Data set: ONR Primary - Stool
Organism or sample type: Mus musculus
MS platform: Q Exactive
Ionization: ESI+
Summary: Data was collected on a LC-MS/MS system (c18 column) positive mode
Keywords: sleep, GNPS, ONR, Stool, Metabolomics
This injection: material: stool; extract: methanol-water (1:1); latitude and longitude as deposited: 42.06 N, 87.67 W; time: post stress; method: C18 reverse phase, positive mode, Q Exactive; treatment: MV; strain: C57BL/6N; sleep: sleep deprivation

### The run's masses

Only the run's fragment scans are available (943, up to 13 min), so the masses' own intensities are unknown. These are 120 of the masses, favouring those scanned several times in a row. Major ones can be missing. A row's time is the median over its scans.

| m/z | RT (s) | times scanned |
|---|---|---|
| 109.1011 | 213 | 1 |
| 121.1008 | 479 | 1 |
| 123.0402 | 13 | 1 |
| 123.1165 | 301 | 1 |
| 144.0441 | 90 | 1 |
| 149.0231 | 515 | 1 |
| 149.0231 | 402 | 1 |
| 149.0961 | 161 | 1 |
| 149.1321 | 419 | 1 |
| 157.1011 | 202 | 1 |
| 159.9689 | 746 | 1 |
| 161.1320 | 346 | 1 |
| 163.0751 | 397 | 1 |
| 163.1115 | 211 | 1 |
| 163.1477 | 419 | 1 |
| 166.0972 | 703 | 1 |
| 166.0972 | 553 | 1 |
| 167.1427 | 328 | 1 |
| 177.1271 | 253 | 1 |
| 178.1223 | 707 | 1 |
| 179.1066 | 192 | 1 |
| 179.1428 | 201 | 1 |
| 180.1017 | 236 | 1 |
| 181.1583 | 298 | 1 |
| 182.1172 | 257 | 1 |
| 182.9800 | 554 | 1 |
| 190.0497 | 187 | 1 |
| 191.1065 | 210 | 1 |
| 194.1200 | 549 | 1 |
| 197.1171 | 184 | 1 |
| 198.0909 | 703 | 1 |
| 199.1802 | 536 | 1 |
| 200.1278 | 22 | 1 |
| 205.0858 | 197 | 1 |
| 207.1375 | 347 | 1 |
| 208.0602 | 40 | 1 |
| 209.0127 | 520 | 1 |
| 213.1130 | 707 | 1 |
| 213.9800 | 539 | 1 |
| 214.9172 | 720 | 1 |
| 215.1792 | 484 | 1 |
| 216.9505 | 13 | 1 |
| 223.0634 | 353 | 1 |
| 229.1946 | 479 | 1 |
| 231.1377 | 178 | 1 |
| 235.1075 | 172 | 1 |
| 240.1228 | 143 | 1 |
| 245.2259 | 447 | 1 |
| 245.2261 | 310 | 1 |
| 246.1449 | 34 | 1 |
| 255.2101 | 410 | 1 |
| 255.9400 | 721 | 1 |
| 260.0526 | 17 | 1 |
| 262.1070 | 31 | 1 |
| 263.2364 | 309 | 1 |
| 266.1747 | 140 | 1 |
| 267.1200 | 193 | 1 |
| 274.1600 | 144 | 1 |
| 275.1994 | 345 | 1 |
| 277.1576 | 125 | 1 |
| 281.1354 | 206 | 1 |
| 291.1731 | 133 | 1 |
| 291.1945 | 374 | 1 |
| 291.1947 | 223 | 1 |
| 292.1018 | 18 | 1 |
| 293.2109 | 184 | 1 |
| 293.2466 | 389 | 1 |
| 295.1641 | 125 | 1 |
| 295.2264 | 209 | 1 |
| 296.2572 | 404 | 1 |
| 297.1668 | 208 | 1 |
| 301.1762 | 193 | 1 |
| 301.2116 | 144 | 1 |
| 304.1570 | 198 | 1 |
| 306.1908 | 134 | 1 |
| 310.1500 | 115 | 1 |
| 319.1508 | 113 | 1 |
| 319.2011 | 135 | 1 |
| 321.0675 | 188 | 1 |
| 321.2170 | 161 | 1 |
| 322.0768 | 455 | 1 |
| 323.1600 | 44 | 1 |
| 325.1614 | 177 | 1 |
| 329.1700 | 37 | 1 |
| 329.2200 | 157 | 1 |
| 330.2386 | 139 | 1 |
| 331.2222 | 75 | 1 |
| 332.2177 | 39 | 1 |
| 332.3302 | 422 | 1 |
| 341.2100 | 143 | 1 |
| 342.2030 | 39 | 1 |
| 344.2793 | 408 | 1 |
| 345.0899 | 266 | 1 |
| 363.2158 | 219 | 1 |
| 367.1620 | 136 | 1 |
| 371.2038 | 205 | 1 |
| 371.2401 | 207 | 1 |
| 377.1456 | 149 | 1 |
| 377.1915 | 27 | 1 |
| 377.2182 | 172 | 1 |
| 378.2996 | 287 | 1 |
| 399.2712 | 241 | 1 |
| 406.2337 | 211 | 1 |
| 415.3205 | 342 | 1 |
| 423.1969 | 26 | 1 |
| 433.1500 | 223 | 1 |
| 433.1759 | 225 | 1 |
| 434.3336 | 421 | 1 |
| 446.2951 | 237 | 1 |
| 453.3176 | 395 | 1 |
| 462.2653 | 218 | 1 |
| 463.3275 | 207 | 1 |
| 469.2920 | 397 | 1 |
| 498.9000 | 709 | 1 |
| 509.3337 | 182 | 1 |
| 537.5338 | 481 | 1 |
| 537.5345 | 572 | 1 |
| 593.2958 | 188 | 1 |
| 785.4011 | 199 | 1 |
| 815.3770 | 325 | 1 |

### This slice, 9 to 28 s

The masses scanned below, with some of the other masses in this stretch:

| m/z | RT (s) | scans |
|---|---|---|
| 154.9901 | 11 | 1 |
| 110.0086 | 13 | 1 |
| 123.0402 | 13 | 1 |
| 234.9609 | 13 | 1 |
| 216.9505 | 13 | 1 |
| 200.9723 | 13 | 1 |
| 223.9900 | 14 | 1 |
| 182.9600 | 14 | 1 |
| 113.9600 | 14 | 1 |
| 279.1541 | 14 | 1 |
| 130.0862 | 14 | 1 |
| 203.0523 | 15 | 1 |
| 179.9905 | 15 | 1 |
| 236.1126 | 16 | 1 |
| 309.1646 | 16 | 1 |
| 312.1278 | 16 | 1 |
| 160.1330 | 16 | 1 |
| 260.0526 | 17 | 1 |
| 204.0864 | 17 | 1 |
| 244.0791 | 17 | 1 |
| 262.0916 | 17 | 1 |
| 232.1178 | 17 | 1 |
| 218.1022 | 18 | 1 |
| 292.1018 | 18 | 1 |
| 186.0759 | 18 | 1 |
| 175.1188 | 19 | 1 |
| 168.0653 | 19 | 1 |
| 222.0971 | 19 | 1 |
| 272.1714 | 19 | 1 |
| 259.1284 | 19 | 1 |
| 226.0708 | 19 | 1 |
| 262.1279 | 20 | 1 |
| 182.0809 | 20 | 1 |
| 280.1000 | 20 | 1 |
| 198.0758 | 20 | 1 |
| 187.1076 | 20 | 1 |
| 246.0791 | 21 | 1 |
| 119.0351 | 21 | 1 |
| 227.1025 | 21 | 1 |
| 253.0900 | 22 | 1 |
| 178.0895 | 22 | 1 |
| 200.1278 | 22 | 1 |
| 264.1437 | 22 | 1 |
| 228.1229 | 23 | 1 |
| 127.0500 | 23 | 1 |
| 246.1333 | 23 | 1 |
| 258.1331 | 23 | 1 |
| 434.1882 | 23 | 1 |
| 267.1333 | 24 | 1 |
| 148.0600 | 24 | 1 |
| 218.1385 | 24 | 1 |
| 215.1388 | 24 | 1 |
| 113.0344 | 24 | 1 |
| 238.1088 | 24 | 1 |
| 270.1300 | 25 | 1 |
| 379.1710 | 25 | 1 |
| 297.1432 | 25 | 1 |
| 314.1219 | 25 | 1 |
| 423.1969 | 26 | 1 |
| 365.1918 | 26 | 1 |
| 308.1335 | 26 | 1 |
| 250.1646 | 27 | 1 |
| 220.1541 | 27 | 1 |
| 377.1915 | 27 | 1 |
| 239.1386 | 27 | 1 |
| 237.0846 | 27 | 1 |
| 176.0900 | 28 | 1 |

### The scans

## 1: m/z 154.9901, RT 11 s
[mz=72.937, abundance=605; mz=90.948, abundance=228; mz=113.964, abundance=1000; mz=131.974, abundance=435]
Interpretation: Reads as inorganic or metal-containing ion. Confidence 0.80.

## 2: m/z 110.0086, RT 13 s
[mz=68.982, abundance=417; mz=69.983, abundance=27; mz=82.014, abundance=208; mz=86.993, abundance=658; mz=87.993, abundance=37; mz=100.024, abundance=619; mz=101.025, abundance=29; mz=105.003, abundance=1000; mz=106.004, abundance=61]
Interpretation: Reads as magnesium adduct ion (MgC3H4NO2+). Confidence 0.96.

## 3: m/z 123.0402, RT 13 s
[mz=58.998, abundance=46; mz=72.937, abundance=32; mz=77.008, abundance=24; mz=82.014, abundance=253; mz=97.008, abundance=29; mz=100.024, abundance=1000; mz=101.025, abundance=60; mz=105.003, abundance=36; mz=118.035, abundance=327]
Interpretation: Reads as magnesium adduct ion (MgC4H7N2O+). Confidence 0.89.

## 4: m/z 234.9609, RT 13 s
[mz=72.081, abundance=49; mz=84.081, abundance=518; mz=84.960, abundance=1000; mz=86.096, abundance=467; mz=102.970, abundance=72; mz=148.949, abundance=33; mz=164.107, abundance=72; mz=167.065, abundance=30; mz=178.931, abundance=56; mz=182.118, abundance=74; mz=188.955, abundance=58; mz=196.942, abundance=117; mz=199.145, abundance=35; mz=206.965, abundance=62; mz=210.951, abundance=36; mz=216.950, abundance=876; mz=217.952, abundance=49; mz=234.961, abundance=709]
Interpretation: Reads as inorganic or metal-containing ion. A better scan would help confirm this. Confidence 0.78.

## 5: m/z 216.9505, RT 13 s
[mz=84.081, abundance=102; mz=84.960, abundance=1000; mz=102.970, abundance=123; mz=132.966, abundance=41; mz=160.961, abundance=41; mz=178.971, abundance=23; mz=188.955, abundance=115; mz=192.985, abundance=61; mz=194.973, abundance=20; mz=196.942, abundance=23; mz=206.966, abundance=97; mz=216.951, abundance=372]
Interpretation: Reads as inorganic or metal-containing ion. Confidence 0.80.

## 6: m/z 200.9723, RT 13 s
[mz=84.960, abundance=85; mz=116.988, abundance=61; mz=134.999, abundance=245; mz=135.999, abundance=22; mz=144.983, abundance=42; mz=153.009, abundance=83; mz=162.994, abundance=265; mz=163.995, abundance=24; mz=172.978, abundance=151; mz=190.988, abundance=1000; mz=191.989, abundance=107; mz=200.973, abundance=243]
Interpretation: Reads as calcium adduct ion (CaC8H3NO3+). Confidence 0.93.

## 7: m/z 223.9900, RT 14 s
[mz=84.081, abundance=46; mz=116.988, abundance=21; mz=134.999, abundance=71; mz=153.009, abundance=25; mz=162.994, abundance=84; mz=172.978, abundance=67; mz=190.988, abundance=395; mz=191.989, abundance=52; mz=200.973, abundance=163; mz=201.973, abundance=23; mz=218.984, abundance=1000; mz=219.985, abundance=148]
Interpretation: Reads as metal adduct ion. Confidence 0.58.

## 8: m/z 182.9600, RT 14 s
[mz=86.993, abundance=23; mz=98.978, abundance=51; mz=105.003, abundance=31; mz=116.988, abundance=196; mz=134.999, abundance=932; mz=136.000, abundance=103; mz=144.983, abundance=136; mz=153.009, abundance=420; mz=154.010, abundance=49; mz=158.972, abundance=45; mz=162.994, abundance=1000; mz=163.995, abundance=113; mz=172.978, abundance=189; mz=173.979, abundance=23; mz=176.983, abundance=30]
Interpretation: Reads as calcium adduct ion (CaC6H2NO2Na+). Confidence 0.59.

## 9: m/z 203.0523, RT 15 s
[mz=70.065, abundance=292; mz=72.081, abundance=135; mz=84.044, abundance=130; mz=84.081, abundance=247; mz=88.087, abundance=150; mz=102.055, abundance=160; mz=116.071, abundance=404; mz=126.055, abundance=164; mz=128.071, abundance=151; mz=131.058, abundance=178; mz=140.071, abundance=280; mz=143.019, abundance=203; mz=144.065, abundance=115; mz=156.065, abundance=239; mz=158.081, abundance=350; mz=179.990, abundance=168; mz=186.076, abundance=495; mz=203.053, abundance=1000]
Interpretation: By mass alone: 126.055 C6H8NO2+, 84.044 C4H6NO+. No formula scored well. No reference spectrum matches.

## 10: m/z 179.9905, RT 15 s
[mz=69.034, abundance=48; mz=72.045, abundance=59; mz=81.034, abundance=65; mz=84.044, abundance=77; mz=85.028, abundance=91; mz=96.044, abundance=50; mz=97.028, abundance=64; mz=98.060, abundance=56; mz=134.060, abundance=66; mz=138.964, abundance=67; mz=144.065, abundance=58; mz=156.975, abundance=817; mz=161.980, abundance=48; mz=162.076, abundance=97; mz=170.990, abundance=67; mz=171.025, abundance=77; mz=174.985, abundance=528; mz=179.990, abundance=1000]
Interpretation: No formula scored well. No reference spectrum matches.

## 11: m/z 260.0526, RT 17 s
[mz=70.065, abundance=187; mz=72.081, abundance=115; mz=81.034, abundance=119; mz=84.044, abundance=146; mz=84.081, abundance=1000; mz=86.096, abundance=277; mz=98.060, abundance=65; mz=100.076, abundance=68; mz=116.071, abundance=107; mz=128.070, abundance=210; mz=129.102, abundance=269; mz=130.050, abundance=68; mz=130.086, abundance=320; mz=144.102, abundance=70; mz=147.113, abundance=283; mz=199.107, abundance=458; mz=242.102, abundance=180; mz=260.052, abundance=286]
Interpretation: Best ion formula, uncertain: C8H15KNO6+. Another ion of the same compound would help confirm this. Confidence 0.54.
Peaks: 260.052: C8H15KNO6+ precursor; 130.086: C6H12NO2+; 130.050: C5H8NO3+; 128.070: C6H10NO2+; 116.071: C5H10NO2+; 100.076: C5H10NO+; 98.060: C5H8NO+; 86.096: C5H12N+; 84.081: C5H10N+; 84.044: C4H6NO+; 81.034: C5H5O+; 72.081: C4H10N+; 70.065: C4H8N+

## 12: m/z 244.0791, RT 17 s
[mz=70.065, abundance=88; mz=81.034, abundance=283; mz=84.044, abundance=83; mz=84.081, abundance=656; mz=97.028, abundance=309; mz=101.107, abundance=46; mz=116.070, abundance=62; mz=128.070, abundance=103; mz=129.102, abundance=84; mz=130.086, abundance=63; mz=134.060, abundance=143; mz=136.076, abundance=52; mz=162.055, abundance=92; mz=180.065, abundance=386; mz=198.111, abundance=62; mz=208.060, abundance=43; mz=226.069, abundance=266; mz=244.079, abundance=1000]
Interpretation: Likely formula C8H15NO6 ([M+Na]+, ion C8H15NNaO6+). Confidence 0.84.
Chance of each structure for C8H15NO6 [M+Na]+: N-acetylglucosamine, CC(=O)NC1C(O)OC(CO)C(O)C1O 0.28; N-Acetyl-D-Mannosamine, CC(=O)NC(C=O)C(O)C(O)C(O)CO 0.07; not listed 0.65
Peaks: 244.079: C8H15NNaO6+ precursor; 226.069: C8H13NNaO5+ (loss of H2O); 134.060: C8H8NO+; 130.086: C6H12NO2+; 128.070: C6H10NO2+; 116.070: C5H10NO2+; 97.028: C5H5O2+; 84.081: C5H10N+; 84.044: C4H6NO+; 81.034: C5H5O+; 70.065: C4H8N+

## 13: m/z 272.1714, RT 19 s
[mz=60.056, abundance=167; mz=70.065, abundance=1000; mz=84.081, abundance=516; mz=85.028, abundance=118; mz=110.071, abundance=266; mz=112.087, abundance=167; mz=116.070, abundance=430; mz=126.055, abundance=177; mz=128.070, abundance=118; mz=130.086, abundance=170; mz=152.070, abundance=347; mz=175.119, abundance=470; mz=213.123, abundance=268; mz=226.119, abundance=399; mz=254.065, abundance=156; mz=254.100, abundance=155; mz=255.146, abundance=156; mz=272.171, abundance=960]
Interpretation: Likely formula C11H21N5O3 ([M+H]+, ion C11H22N5O3+). Confidence 0.98.
Chance of each structure for C11H21N5O3 [M+H]+: NC(N)=NCCCC(N)C(=O)N1CCCC1C(=O)O 0.10; Prolylarginine, N=C(N)NCCCC(NC(=O)C1CCCN1)C(=O)O 0.04; not listed 0.86
Peaks: 272.171: C11H22N5O3+ precursor; 255.146: C11H19N4O3+ (loss of NH3); 226.119: C10H16N3O3+ (loss of CH6N2); 213.123: C10H17N2O3+ (loss of CH5N3); 175.119: C6H15N4O2+ (loss of C5H7NO); 152.070: C8H10NO2+; 130.086: C6H12NO2+; 128.070: C6H10NO2+; 126.055: C6H8NO2+; 116.070: C5H10NO2+; 112.087: C5H10N3+; 110.071: C5H8N3+; 85.028: C4H5O2+; 84.081: C5H10N+; 70.065: C4H8N+

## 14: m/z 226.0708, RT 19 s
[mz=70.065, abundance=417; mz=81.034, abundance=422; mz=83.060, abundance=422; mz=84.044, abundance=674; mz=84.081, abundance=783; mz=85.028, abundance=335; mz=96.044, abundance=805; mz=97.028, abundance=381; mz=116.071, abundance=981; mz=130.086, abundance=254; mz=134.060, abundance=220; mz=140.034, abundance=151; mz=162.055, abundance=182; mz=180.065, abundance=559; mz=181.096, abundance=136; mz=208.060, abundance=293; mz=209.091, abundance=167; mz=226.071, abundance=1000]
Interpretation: Ion formula C10H12NO5+; adduct and structure open. Confidence 1.00.
Peaks: 226.071: C10H12NO5+ precursor; 208.060: C10H10NO4+ (loss of H2O); 180.065: C9H10NO3+ (loss of CH2O2); 162.055: C9H8NO2+ (loss of CH2O2 + H2O); 140.034: C6H6NO3+ (loss of C4H6O2); 134.060: C8H8NO+ (loss of C2H4O4); 97.028: C5H5O2+; 96.044: C5H6NO+; 85.028: C4H5O2+; 84.044: C4H6NO+; 81.034: C5H5O+; 70.065: C4H8N+

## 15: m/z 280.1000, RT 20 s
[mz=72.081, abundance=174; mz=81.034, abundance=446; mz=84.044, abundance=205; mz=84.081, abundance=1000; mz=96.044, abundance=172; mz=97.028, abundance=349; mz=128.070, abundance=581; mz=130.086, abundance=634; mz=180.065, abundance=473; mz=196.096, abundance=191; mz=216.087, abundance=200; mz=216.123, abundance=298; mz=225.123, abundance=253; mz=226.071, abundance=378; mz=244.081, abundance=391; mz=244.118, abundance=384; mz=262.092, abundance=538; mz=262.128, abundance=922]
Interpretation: By mass alone: 130.086 C6H12NO2+, 128.070 C6H10NO2+, 97.028 C5H5O2+, 96.044 C5H6NO+, 84.081 C5H10N+, 84.044 C4H6NO+, 81.034 C5H5O+, 72.081 C4H10N+. No formula scored well. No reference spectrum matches.

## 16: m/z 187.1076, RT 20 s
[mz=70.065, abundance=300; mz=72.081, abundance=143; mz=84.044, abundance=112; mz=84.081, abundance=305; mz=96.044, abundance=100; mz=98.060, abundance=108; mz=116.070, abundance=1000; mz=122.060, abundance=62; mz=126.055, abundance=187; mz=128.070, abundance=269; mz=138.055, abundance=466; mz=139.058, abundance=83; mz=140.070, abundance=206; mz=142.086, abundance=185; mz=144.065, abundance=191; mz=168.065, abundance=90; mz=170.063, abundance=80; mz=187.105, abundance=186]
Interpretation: Ion formula C8H15N2O3+; adduct and structure open. A better scan would help confirm this. Confidence 0.97.
Chance of each structure for C8H14N2O3 [M+H]+: Alanyl-proline, CC(N)C(=O)N1CCCC1C(=O)O 0.30; not listed 0.70
Peaks: 187.105: C8H15N2O3+ precursor; 144.065: C6H10NO3+ (loss of C2H5N); 142.086: C7H12NO2+ (loss of CH3NO); 140.070: C7H10NO2+ (loss of CH5NO); 138.055: C7H8NO2+; 128.070: C6H10NO2+ (loss of C2H5NO); 126.055: C6H8NO2+ (loss of C2H7NO); 122.060: C7H8NO+; 116.070: C5H10NO2+ (loss of C3H5NO); 98.060: C5H8NO+ (loss of C3H7NO2); 96.044: C5H6NO+ (loss of C3H9NO2); 84.081: C5H10N+; 84.044: C4H6NO+; 72.081: C4H10N+; 70.065: C4H8N+

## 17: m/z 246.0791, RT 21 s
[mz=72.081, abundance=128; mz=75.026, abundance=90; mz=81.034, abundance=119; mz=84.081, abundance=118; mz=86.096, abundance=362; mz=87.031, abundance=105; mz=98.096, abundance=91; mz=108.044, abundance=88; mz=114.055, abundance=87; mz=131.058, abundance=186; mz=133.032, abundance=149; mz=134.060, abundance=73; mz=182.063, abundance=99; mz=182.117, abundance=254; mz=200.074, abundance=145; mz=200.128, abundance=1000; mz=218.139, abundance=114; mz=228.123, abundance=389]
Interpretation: Precursor loses CH2O2 to 200.074. By mass alone: 114.055 C5H8NO2+, 108.044 C6H6NO+, 98.096 C6H12N+, 86.096 C5H12N+, 84.081 C5H10N+, 81.034 C5H5O+, 72.081 C4H10N+. No formula scored well. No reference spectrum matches.

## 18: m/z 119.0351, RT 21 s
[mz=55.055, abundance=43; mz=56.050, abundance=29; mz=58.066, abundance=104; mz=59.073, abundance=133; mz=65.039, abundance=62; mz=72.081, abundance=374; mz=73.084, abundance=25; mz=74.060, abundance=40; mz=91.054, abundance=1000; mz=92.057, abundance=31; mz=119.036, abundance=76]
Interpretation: Ion formula C5H3N4+; adduct and structure open. Another ion of the same compound would help confirm this.

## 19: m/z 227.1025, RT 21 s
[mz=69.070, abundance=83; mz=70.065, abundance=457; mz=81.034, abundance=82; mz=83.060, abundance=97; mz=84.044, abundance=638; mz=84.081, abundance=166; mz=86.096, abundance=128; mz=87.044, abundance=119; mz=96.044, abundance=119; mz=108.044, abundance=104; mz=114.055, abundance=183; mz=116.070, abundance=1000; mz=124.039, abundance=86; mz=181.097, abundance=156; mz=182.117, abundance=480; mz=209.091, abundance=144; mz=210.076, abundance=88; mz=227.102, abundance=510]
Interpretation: Likely formula C10H14N2O4 ([M+H]+, ion C10H15N2O4+). Confidence 0.79.
Peaks: 227.102: C10H15N2O4+ precursor; 210.076: C10H12NO4+ (loss of NH3); 209.091: C10H13N2O3+ (loss of H2O); 181.097: C9H13N2O2+ (loss of CH2O2); 124.039: C6H6NO2+; 116.070: C5H10NO2+; 114.055: C5H8NO2+; 108.044: C6H6NO+; 96.044: C5H6NO+; 87.044: C4H7O2+; 86.096: C5H12N+; 84.081: C5H10N+; 84.044: C4H6NO+; 83.060: C4H7N2+; 81.034: C5H5O+; 70.065: C4H8N+; 69.070: C5H9+

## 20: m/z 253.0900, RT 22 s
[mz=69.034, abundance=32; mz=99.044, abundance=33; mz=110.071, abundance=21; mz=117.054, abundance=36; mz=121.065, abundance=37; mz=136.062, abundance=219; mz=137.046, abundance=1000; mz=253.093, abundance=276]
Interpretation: Likely formula C10H12N4O4 ([M+H]+, ion C10H13N4O4+). Confidence 0.75.
Chance of each structure for C10H12N4O4 [M+H]+: Deoxyinosine, O=c1[nH]cnc2c1ncn2C1CC(O)C(CO)O1 0.20; O=c1[nH]cnc2c1ncn2C1OC(CO)CC1O 0.03; not listed 0.77
Peaks: 253.093: C10H13N4O4+ precursor; 137.046: C5H5N4O+

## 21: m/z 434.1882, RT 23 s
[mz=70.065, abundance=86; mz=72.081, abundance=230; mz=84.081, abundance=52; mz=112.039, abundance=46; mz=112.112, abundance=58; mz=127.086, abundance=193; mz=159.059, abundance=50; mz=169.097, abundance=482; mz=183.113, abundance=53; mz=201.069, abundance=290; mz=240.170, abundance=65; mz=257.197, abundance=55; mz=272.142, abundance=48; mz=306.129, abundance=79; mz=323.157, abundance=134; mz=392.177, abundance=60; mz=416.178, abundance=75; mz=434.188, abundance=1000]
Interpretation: Likely formula C17H31N5O4S2 ([M+H]+, ion C17H32N5O4S2+). Confidence 0.87.
Peaks: 434.188: C17H32N5O4S2+ precursor; 416.178: C17H30N5O3S2+ (loss of H2O); 392.177: C15H30N5O3S2+ (loss of C2H2O); 323.157: C12H27N4O2S2+; 306.129: C12H24N3O2S2+; 272.142: C12H22N3O2S+; 257.197: C12H25N4O2+; 240.170: C12H22N3O2+; 183.113: C9H15N2O2+; 169.097: C8H13N2O2+; 159.059: C6H11N2OS+; 127.086: C6H11N2O+; 112.112: C7H14N+; 112.039: C5H6NO2+; 84.081: C5H10N+; 72.081: C4H10N+; 70.065: C4H8N+

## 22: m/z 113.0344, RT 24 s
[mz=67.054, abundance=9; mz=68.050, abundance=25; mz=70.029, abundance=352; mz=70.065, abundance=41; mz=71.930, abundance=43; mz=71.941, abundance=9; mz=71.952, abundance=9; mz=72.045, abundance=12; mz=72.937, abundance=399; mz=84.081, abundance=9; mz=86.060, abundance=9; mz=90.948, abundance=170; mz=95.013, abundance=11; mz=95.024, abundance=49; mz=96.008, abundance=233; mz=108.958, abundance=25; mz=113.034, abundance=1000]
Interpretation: Likely Uracil, O=c1cc[nH]c(=O)[nH]1 (C4H4N2O2, [M+H]+).

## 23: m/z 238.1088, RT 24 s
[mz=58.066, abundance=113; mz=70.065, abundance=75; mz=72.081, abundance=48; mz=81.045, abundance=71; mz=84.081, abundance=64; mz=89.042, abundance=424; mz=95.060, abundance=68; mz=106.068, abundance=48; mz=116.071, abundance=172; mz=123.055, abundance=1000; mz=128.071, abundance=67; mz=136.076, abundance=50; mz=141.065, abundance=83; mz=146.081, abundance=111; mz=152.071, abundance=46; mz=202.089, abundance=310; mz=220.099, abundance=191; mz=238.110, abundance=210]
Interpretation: Precursor loses H2O to 220.099. By mass alone: 146.081 C6H12NO3+, 128.071 C6H10NO2+, 116.071 C5H10NO2+, 95.060 C5H7N2+, 84.081 C5H10N+, 81.045 C4H5N2+, 70.065 C4H8N+, 58.066 C3H8N+. No formula scored well. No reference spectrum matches.

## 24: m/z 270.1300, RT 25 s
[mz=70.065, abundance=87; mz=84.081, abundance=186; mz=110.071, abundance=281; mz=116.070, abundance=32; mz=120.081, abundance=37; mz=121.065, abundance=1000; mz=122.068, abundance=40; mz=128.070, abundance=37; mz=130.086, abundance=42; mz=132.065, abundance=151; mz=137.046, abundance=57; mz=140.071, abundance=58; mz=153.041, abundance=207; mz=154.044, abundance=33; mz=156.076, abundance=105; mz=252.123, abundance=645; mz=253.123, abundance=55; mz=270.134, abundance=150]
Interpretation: Best ion formula, uncertain: C11H21NNaO5+. Another ion of the same compound would help confirm this. Confidence 0.76.
Peaks: 270.134: C11H21NNaO5+ precursor; 140.071: C7H10NO2+; 132.065: C5H10NO3+; 130.086: C6H12NO2+; 121.065: C8H9O+; 84.081: C5H10N+; 70.065: C4H8N+

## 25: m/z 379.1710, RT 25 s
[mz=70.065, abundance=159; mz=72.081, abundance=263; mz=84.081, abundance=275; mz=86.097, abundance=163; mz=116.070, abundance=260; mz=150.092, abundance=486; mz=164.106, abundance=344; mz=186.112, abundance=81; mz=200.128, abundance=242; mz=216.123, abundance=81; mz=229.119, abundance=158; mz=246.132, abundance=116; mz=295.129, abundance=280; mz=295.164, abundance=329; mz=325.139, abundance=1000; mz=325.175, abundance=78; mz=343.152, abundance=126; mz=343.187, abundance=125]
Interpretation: Best ion formula, uncertain: C15H27N2O9+. Confidence 0.50.
Peaks: 325.139: C15H21N2O6+ (loss of 3 H2O); 295.129: C14H19N2O5+; 229.119: C10H17N2O4+; 216.123: C10H18NO4+; 200.128: C10H18NO3+; 186.112: C9H16NO3+; 164.106: C10H14NO+; 150.092: C9H12NO+; 116.070: C5H10NO2+; 86.097: C5H12N+; 84.081: C5H10N+; 72.081: C4H10N+; 70.065: C4H8N+

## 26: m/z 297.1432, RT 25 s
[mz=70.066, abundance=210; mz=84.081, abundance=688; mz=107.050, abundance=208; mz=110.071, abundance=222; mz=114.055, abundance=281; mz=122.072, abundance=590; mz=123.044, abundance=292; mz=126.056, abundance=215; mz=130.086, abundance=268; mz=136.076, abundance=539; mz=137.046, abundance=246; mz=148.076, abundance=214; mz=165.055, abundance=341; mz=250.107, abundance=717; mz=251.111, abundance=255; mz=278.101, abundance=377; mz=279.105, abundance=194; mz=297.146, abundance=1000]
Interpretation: Likely formula C14H20N2O5 ([M+H]+, ion C14H21N2O5+). Confidence 0.71.
Peaks: 297.146: C14H21N2O5+ precursor; 250.107: C13H16NO4+ (loss of CH5NO); 165.055: C9H9O3+; 148.076: C9H10NO+; 136.076: C8H10NO+; 130.086: C6H12NO2+; 126.056: C6H8NO2+; 123.044: C7H7O2+; 122.072: C8H10O+•; 114.055: C5H8NO2+; 107.050: C7H7O+; 84.081: C5H10N+; 70.066: C4H8N+

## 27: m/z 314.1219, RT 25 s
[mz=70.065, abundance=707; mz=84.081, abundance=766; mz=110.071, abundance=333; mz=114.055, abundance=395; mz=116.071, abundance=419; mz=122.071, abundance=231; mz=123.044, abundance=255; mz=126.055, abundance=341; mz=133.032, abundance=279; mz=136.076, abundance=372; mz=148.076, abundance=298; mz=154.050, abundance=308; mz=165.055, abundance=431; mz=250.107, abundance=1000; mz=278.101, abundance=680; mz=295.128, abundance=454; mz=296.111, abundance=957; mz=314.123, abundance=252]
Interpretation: Best ion formula, uncertain: C14H20NO7+. Confidence 0.54.
Peaks: 314.123: C14H20NO7+ precursor; 296.111: C14H18NO6+ (loss of H2O); 278.101: C14H16NO5+ (loss of 2 H2O); 250.107: C13H16NO4+ (loss of CH2O2 + H2O); 165.055: C9H9O3+; 154.050: C7H8NO3+; 148.076: C9H10NO+; 136.076: C8H10NO+; 126.055: C6H8NO2+; 123.044: C7H7O2+; 116.071: C5H10NO2+; 114.055: C5H8NO2+; 84.081: C5H10N+; 70.065: C4H8N+

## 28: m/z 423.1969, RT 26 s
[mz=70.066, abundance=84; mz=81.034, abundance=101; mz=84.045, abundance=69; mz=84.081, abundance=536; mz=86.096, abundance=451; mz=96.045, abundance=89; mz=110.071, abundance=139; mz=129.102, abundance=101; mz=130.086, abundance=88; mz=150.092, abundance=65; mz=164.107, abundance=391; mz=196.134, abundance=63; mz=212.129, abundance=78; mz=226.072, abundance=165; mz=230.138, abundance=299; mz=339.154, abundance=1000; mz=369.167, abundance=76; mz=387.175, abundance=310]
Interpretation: Likely formula C17H30N2O10 ([M+H]+, ion C17H31N2O10+). Confidence 0.89. Likely class: Carboxylic acids and derivatives. A better scan would help confirm this.
Chance of each structure for C17H30N2O10 [M+H]+: N-Fructosyl isoleucylglutamate, CCC(C)C(NCC1(O)OCC(O)C(O)C1O)C(=O)NC(CCC(=O)O)C(=O)O 0.11; CC(C)CC(NCC(=O)C(O)C(O)C(O)CO)C(=O)NC(CCC(=O)O)C(=O)O (in silico) 0.08; not listed 0.81
Peaks: 387.175: C17H27N2O8+ (loss of 2 H2O); 339.154: C16H23N2O6+; 230.138: C11H20NO4+; 196.134: C11H18NO2+; 164.107: C10H14NO+; 150.092: C9H12NO+; 130.086: C6H12NO2+; 129.102: C6H13N2O+; 96.045: C5H6NO+; 86.096: C5H12N+; 84.081: C5H10N+; 84.045: C4H6NO+; 81.034: C5H5O+; 70.066: C4H8N+

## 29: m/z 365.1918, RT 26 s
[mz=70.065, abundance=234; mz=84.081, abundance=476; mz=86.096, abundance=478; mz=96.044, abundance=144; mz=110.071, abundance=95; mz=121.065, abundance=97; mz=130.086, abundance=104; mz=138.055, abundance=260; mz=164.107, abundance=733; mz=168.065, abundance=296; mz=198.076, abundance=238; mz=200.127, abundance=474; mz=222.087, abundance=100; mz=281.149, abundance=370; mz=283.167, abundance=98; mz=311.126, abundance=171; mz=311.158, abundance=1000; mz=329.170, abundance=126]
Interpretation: Best ion formula, uncertain: C15H29N2O8+. Confidence 0.50.
Peaks: 329.170: C15H25N2O6+ (loss of 2 H2O); 281.149: C14H21N2O4+; 200.127: C10H18NO3+; 198.076: C9H12NO4+; 168.065: C8H10NO3+; 164.107: C10H14NO+; 138.055: C7H8NO2+; 130.086: C6H12NO2+; 121.065: C8H9O+; 96.044: C5H6NO+; 86.096: C5H12N+; 84.081: C5H10N+; 70.065: C4H8N+

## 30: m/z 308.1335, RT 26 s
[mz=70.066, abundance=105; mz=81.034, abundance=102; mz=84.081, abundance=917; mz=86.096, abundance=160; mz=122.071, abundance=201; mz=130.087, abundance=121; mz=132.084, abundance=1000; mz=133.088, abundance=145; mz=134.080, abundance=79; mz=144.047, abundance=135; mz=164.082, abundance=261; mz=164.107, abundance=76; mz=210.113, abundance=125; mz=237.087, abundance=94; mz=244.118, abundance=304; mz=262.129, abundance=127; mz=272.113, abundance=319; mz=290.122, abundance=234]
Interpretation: Likely formula C12H21NO8 ([M+H]+, ion C12H22NO8+). Confidence 0.92.
Peaks: 290.122: C12H20NO7+ (loss of H2O); 272.113: C12H18NO6+ (loss of 2 H2O); 262.129: C11H20NO6+ (loss of CH2O2); 244.118: C11H18NO5+ (loss of CH2O2 + H2O); 210.113: C11H16NO3+; 164.107: C10H14NO+; 134.080: C5H12NO3+; 130.087: C6H12NO2+; 86.096: C5H12N+; 84.081: C5H10N+; 81.034: C5H5O+; 70.066: C4H8N+

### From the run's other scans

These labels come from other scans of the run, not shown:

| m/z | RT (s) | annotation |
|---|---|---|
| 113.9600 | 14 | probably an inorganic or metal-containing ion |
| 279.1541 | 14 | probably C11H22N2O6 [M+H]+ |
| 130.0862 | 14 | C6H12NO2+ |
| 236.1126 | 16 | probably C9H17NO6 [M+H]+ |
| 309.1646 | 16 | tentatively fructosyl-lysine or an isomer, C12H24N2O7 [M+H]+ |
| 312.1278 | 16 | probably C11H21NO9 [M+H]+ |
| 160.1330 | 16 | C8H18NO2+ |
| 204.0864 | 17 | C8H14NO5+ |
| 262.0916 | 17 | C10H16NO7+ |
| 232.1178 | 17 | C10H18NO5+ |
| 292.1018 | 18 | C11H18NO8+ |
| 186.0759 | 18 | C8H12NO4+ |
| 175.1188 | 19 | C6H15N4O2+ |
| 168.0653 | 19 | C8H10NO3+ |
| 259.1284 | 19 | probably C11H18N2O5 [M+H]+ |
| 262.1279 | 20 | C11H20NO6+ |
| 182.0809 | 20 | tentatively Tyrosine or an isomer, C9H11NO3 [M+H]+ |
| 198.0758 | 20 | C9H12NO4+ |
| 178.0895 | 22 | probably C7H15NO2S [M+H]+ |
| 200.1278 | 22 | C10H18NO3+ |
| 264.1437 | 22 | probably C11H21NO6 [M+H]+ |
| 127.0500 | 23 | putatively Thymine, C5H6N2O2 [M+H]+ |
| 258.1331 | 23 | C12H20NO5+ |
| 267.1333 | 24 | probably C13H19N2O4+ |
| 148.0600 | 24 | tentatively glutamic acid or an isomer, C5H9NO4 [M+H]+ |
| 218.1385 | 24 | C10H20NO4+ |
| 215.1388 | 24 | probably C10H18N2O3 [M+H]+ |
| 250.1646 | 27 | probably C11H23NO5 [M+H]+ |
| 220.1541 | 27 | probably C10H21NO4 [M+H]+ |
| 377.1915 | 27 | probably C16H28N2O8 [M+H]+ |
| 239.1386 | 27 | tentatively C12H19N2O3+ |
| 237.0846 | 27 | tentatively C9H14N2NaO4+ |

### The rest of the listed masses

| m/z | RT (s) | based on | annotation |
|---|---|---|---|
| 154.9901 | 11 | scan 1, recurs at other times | probably an inorganic or metal-containing ion (perhaps background, or a peak's tail) |
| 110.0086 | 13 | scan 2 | probably a magnesium adduct ion |
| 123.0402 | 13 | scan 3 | probably a magnesium adduct ion |
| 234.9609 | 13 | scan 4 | probably an inorganic or metal-containing ion |
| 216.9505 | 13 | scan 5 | probably an inorganic or metal-containing ion |
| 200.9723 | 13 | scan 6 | probably a calcium adduct ion |
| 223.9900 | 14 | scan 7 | probably a metal adduct ion |
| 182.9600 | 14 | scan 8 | probably a calcium adduct ion |
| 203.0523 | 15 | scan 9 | unknown |
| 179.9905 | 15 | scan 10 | unknown |
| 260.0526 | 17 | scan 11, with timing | probably [M+K]+ of the molecule that gives 244.0791 (C8H15NO6) |
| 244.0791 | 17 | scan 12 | probably C8H15NO6 [M+Na]+ |
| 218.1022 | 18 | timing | probably [M+H-H2O]+ of the molecule that gives 236.1126 (C9H17NO6) |
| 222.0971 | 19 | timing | probably [M+H]+ of the molecule that gives 244.0791 (C8H15NO6) |
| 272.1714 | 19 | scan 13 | probably C11H21N5O3 [M+H]+ |
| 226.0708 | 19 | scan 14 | C10H12NO5+ |
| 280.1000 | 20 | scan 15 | unknown |
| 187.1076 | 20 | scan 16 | probably C8H15N2O3+ |
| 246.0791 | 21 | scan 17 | unknown |
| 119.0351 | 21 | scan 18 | probably C5H3N4+ |
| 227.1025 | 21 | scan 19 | probably C10H14N2O4 [M+H]+ |
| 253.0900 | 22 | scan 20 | probably C10H12N4O4 [M+H]+ |
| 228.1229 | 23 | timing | probably [M+H-2H2O]+ of the molecule that gives 264.1437 (C11H21NO6) |
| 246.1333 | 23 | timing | probably [M+H-H2O]+ of the molecule that gives 264.1437 (C11H21NO6) |
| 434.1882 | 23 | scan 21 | probably C17H31N5O4S2 [M+H]+ |
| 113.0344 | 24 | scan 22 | likely Uracil, C4H4N2O2 [M+H]+ |
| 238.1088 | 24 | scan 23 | unknown |
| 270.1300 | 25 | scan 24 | tentatively C11H21NNaO5+ |
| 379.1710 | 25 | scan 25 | tentatively C15H27N2O9+ |
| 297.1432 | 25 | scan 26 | probably C14H20N2O5 [M+H]+ |
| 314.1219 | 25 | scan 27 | tentatively C14H20NO7+ |
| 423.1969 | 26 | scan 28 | probably C17H30N2O10 [M+H]+ |
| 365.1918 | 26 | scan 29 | tentatively C15H29N2O8+ |
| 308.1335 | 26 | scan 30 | probably C12H21NO8 [M+H]+ |
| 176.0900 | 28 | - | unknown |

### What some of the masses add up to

- At 16 s, 2 masses probably come from one molecule, C9H17NO6: 236.1126 [M+H]+ and 218.1022 [M+H-H2O]+.
- At 17 s, 3 masses probably come from one molecule, C8H15NO6: 244.0791 [M+Na]+, 222.0971 [M+H]+ and 260.0526 [M+K]+.
- At 22 s, 3 masses probably come from one molecule, C11H21NO6: 264.1437 [M+H]+, 246.1333 [M+H-H2O]+ and 228.1229 [M+H-2H2O]+.